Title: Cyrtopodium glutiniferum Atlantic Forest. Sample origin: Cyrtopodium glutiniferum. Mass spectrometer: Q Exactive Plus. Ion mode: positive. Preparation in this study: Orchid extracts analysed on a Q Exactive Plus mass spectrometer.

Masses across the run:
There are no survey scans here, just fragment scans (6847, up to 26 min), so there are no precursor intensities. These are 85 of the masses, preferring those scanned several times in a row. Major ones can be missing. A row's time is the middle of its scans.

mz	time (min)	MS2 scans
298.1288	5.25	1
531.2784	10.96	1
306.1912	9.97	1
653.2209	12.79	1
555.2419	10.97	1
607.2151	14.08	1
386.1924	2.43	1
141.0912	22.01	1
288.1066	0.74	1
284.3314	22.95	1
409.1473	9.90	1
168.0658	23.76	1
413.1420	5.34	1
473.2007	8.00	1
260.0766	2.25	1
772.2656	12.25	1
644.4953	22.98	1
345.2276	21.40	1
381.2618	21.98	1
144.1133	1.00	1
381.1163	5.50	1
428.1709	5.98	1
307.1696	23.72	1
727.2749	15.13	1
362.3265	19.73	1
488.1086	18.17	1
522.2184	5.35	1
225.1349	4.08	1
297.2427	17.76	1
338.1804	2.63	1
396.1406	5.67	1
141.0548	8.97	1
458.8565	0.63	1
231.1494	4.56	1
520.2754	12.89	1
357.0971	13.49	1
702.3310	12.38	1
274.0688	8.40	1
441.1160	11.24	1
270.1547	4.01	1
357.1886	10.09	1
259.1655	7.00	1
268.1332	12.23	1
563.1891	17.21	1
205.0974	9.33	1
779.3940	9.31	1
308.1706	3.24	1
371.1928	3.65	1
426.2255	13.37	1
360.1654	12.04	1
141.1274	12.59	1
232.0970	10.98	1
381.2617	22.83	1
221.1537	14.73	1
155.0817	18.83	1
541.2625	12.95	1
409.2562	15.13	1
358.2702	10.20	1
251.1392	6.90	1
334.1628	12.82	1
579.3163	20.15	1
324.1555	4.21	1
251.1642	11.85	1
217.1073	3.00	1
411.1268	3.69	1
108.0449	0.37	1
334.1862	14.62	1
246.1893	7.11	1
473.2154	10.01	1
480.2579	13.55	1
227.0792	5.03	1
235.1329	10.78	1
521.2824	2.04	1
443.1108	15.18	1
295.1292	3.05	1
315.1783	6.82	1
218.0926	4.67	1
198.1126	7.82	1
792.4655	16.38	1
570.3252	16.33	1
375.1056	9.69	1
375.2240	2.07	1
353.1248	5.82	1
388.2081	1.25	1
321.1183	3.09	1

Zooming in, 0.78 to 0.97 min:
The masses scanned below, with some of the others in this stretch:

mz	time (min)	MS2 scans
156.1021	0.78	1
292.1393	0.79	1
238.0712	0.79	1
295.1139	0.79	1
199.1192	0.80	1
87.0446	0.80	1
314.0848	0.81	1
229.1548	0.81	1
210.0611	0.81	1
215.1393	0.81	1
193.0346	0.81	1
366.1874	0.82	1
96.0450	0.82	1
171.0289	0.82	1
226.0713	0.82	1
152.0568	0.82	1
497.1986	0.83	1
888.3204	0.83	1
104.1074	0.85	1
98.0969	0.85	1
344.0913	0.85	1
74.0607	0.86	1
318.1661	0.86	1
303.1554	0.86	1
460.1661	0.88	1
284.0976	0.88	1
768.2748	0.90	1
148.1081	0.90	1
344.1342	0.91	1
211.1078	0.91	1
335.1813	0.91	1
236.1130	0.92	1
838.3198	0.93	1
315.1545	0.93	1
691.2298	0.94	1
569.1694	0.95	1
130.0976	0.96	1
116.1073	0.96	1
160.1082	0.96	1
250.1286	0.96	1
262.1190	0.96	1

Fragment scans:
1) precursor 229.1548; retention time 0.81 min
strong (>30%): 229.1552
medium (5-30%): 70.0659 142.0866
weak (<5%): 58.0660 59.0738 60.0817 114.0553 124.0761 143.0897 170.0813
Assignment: [M]+ of C11H21N2O3, probably Tmap, CC(C(=O)N1CCCC1C(=O)[O-])[N+](C)(C)C.
Possible structures for C11H20N2O3 [M]+ (probability): 71% Tmap, CC(C(=O)N1CCCC1C(=O)[O-])[N+](C)(C)C; 29% something else

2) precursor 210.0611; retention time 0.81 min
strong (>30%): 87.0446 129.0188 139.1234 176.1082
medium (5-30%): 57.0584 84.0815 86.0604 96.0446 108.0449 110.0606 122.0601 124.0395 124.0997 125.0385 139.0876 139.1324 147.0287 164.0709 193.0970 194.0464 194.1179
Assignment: The ion is C6H12NO7+. This scan alone may not settle the call.

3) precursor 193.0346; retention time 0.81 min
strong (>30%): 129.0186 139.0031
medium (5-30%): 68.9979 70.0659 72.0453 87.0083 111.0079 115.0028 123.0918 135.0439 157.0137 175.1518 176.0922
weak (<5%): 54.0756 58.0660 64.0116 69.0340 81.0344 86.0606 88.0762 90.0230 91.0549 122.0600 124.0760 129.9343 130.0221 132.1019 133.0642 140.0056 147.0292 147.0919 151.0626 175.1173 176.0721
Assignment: Neutral losses: 2 H2O to 157.0137, 3 H2O to 139.0031, CH2O2 + H2O to 129.0186. Small ions: 129.0186 C5H5O4+, 115.0028 C4H3O4+, 87.0083 C3H3O3+. Formula: undetermined. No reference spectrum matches.

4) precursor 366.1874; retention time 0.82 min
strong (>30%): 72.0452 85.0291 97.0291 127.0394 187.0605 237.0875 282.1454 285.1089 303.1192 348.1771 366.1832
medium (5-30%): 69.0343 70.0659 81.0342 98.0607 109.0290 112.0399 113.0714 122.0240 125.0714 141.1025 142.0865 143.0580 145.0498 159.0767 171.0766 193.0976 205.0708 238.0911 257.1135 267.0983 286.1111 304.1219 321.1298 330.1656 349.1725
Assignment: Neutral losses: H2O to 348.1771, C2H7N to 321.1298. Assigned ions: 303.1192 C12H19N2O7+, 282.1454 C13H20N3O4+, 237.0875 C11H13N2O4+. Ion formula probably C14H28N3O8+.

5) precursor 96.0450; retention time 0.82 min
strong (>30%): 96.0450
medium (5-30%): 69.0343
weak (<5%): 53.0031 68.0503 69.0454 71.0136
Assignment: Neutral losses: HCN to 69.0343, CO to 68.0503. Small ions: 69.0343 C4H5O+. Formula: undetermined. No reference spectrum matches.

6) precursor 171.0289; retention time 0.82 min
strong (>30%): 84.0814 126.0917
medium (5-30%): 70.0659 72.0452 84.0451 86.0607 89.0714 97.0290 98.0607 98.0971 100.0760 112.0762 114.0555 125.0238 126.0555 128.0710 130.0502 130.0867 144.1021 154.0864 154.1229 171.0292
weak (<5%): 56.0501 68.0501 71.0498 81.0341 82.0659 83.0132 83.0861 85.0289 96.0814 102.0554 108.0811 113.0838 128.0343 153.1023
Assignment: Neutral losses: C2H2O3 to 97.0290. Small ions: 125.0238 C6H5O3+, 97.0290 C5H5O2+. Formula: undetermined. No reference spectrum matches.

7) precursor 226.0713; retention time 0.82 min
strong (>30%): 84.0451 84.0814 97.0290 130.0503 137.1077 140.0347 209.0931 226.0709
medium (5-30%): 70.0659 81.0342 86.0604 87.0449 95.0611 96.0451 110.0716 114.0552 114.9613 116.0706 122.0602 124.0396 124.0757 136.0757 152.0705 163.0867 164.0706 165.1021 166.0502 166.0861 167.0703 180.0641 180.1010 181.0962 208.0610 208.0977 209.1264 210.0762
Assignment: Neutral losses: H2O to 208.0610, C2H4O2 to 166.0502, C5H7NO3 to 97.0290. Likely formula C10H11NO5 ([M+H]+, ion C10H12NO5+).

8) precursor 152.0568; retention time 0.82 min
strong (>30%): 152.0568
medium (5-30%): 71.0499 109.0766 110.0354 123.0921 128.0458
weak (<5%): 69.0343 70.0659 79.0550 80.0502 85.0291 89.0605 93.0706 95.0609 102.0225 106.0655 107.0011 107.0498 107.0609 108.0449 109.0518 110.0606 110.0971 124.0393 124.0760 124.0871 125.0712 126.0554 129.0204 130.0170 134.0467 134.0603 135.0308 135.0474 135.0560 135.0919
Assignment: Neutral losses: NH3 to 135.0308, HNCO to 109.0518. Fragment formulas: 135.0308 C5H3N4O+, 134.0467 C5H4N5+, 110.0354 C4H4N3O+, 109.0518 C4H5N4+. The ion is C5H6N5O+.

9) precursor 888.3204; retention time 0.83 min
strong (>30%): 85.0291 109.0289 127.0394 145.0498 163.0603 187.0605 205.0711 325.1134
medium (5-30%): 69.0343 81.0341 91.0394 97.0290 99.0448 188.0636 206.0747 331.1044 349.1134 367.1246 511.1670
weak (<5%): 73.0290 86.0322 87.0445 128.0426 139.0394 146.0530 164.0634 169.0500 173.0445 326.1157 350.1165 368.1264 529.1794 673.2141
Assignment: Likely formula C32H54O27 ([M+NH4]+, ion C32H58NO27+).

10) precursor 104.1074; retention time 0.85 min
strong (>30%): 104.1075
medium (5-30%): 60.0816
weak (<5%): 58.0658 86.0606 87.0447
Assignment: Neutral losses: C2H6O to 58.0658. Tentatively Choline, C[N+](C)(C)CCO or a related isomer (C5H14NO, [M]+). Class: Organonitrogen compounds.
Possible structures for C5H14NO [M]+ (probability): 46% Choline, C[N+](C)(C)CCO; 54% something else

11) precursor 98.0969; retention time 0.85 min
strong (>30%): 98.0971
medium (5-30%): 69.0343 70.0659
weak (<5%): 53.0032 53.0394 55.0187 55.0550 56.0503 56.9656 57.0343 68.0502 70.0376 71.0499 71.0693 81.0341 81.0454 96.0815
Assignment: Neutral losses: C2H4 to 70.0659. Likely formula C6H11N ([M+H]+, ion C6H12N+).

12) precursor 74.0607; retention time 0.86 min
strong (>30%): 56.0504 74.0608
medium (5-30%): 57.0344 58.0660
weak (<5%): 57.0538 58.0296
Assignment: Neutral losses: NH3 to 57.0344, H2O to 56.0504. Ion formula probably C3H8NO+.
Possible structures for C3H7NO [M+H]+ (probability): 15% 2-aminoprop-2-en-1-ol, C=C(N)CO; 11% N-Methylacetamide, CNC(C)=O; 9% Propanamide, CCC(N)=O; 8% 3-aminoprop-2-en-1-ol, NC=CCO; 7% Aminoacetone, CC(=O)CN; 50% something else

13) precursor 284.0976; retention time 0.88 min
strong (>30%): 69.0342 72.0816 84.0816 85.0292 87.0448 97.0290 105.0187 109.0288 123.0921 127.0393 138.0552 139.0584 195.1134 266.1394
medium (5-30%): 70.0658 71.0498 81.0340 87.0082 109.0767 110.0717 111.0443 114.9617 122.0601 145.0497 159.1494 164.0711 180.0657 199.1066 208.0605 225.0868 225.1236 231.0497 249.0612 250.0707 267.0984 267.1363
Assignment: Neutral losses: H2O + NH3 to 249.0612. Fragments: 127.0393 C6H7O3+, 105.0187 C3H5O4+, 97.0290 C5H5O2+, 87.0448 C4H7O2+, 85.0292 C4H5O2+, 69.0342 C4H5O+. The ion is C9H18NO9+.

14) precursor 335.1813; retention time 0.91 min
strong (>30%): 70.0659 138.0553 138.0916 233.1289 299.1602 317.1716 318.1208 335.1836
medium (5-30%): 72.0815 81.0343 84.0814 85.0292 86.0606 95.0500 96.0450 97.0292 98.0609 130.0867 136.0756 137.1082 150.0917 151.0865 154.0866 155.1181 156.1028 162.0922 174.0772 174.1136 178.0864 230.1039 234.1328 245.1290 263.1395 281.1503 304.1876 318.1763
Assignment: Neutral losses: H2O to 317.1716, 2 H2O to 299.1602, 3 H2O to 281.1503, C6H12O6 to 155.1181. Small ions: 155.1181 C8H15N2O+, 138.0916 C8H12NO+, 96.0450 C5H6NO+, 84.0814 C5H10N+, 70.0659 C4H8N+. Possible markers: 84.0814 (lysine or pipecolate immonium), 70.0659 (proline immonium). Formula: undetermined. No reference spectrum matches.

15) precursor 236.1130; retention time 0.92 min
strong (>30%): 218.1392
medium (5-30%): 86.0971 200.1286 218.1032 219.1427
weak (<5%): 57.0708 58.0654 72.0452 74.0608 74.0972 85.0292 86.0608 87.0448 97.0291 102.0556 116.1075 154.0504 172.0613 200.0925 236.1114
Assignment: Likely formula C9H17NO6 ([M+H]+, ion C9H18NO6+). Some main peaks are unassigned, so the spectrum may be mixed.

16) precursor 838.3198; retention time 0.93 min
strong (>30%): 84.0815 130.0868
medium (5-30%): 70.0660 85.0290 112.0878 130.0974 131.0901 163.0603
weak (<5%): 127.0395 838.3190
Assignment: Small ions: 130.0868 C6H12NO2+, 112.0878 C5H10N3+, 85.0290 C4H5O2+, 84.0815 C5H10N+. Possible markers: 84.0815 (lysine or pipecolate immonium). Formula: undetermined. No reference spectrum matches.

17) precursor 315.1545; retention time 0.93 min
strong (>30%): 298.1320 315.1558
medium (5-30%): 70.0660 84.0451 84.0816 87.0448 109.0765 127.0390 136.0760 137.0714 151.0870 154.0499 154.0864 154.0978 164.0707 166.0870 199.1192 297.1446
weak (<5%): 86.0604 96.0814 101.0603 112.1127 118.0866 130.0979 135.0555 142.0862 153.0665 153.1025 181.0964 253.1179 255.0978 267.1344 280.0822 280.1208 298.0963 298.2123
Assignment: Neutral losses: H2O to 297.1446, C6H10O5 to 153.1025. Assigned ions: 154.0864 C8H12NO2+, 109.0765 C6H9N2+, 84.0816 C5H10N+, 70.0660 C4H8N+. The ion is C14H23N2O6+.

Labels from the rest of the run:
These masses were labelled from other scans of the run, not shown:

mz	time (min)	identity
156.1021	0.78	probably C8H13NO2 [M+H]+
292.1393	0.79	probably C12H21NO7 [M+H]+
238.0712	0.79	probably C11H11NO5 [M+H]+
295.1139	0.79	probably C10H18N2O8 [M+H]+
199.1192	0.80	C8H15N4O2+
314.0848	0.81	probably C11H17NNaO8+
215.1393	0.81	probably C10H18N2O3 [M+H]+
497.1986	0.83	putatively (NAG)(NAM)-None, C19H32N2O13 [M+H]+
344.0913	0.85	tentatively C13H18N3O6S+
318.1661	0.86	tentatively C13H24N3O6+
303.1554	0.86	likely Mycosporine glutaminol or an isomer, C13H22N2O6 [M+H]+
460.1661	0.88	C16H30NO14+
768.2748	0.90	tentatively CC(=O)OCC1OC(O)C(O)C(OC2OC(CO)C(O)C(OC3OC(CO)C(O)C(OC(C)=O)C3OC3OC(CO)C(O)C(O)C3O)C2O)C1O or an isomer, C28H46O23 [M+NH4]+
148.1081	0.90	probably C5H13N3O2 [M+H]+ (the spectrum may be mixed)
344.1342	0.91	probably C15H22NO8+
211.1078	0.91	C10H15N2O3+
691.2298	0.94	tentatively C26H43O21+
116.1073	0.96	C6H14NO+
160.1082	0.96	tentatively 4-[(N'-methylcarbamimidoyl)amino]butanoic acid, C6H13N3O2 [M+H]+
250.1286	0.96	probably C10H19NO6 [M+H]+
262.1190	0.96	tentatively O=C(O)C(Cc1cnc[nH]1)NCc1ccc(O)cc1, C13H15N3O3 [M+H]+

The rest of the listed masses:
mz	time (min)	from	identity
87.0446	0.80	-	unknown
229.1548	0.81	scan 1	likely Tmap, C11H21N2O3 [M]+
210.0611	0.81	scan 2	probably C6H12NO7+
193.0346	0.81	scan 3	unknown
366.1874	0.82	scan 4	tentatively C14H28N3O8+
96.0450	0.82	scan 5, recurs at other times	unknown (perhaps background, or a peak's tail)
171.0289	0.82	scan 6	unknown
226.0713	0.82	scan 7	probably C10H11NO5 [M+H]+
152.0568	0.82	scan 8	probably C5H6N5O+
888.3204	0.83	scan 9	probably C32H54O27 [M+NH4]+
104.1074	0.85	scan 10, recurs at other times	tentatively Choline or an isomer, C5H14NO [M]+ (perhaps background, or a peak's tail)
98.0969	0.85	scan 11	probably C6H11N [M+H]+
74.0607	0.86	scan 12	tentatively C3H8NO+
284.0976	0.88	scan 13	C9H18NO9+
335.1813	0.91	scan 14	unknown
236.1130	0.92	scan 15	probably C9H17NO6 [M+H]+ (the spectrum may be mixed)
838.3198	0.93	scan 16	unknown
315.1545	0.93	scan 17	C14H23N2O6+
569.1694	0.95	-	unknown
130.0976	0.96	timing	probably [M+H-H2O]+ of the molecule that gives 148.1081 (C5H13N3O2)

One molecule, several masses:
- At 0.90 min, 2 masses probably come from one molecule, C5H13N3O2: 148.1081 [M+H]+ and 130.0976 [M+H-H2O]+.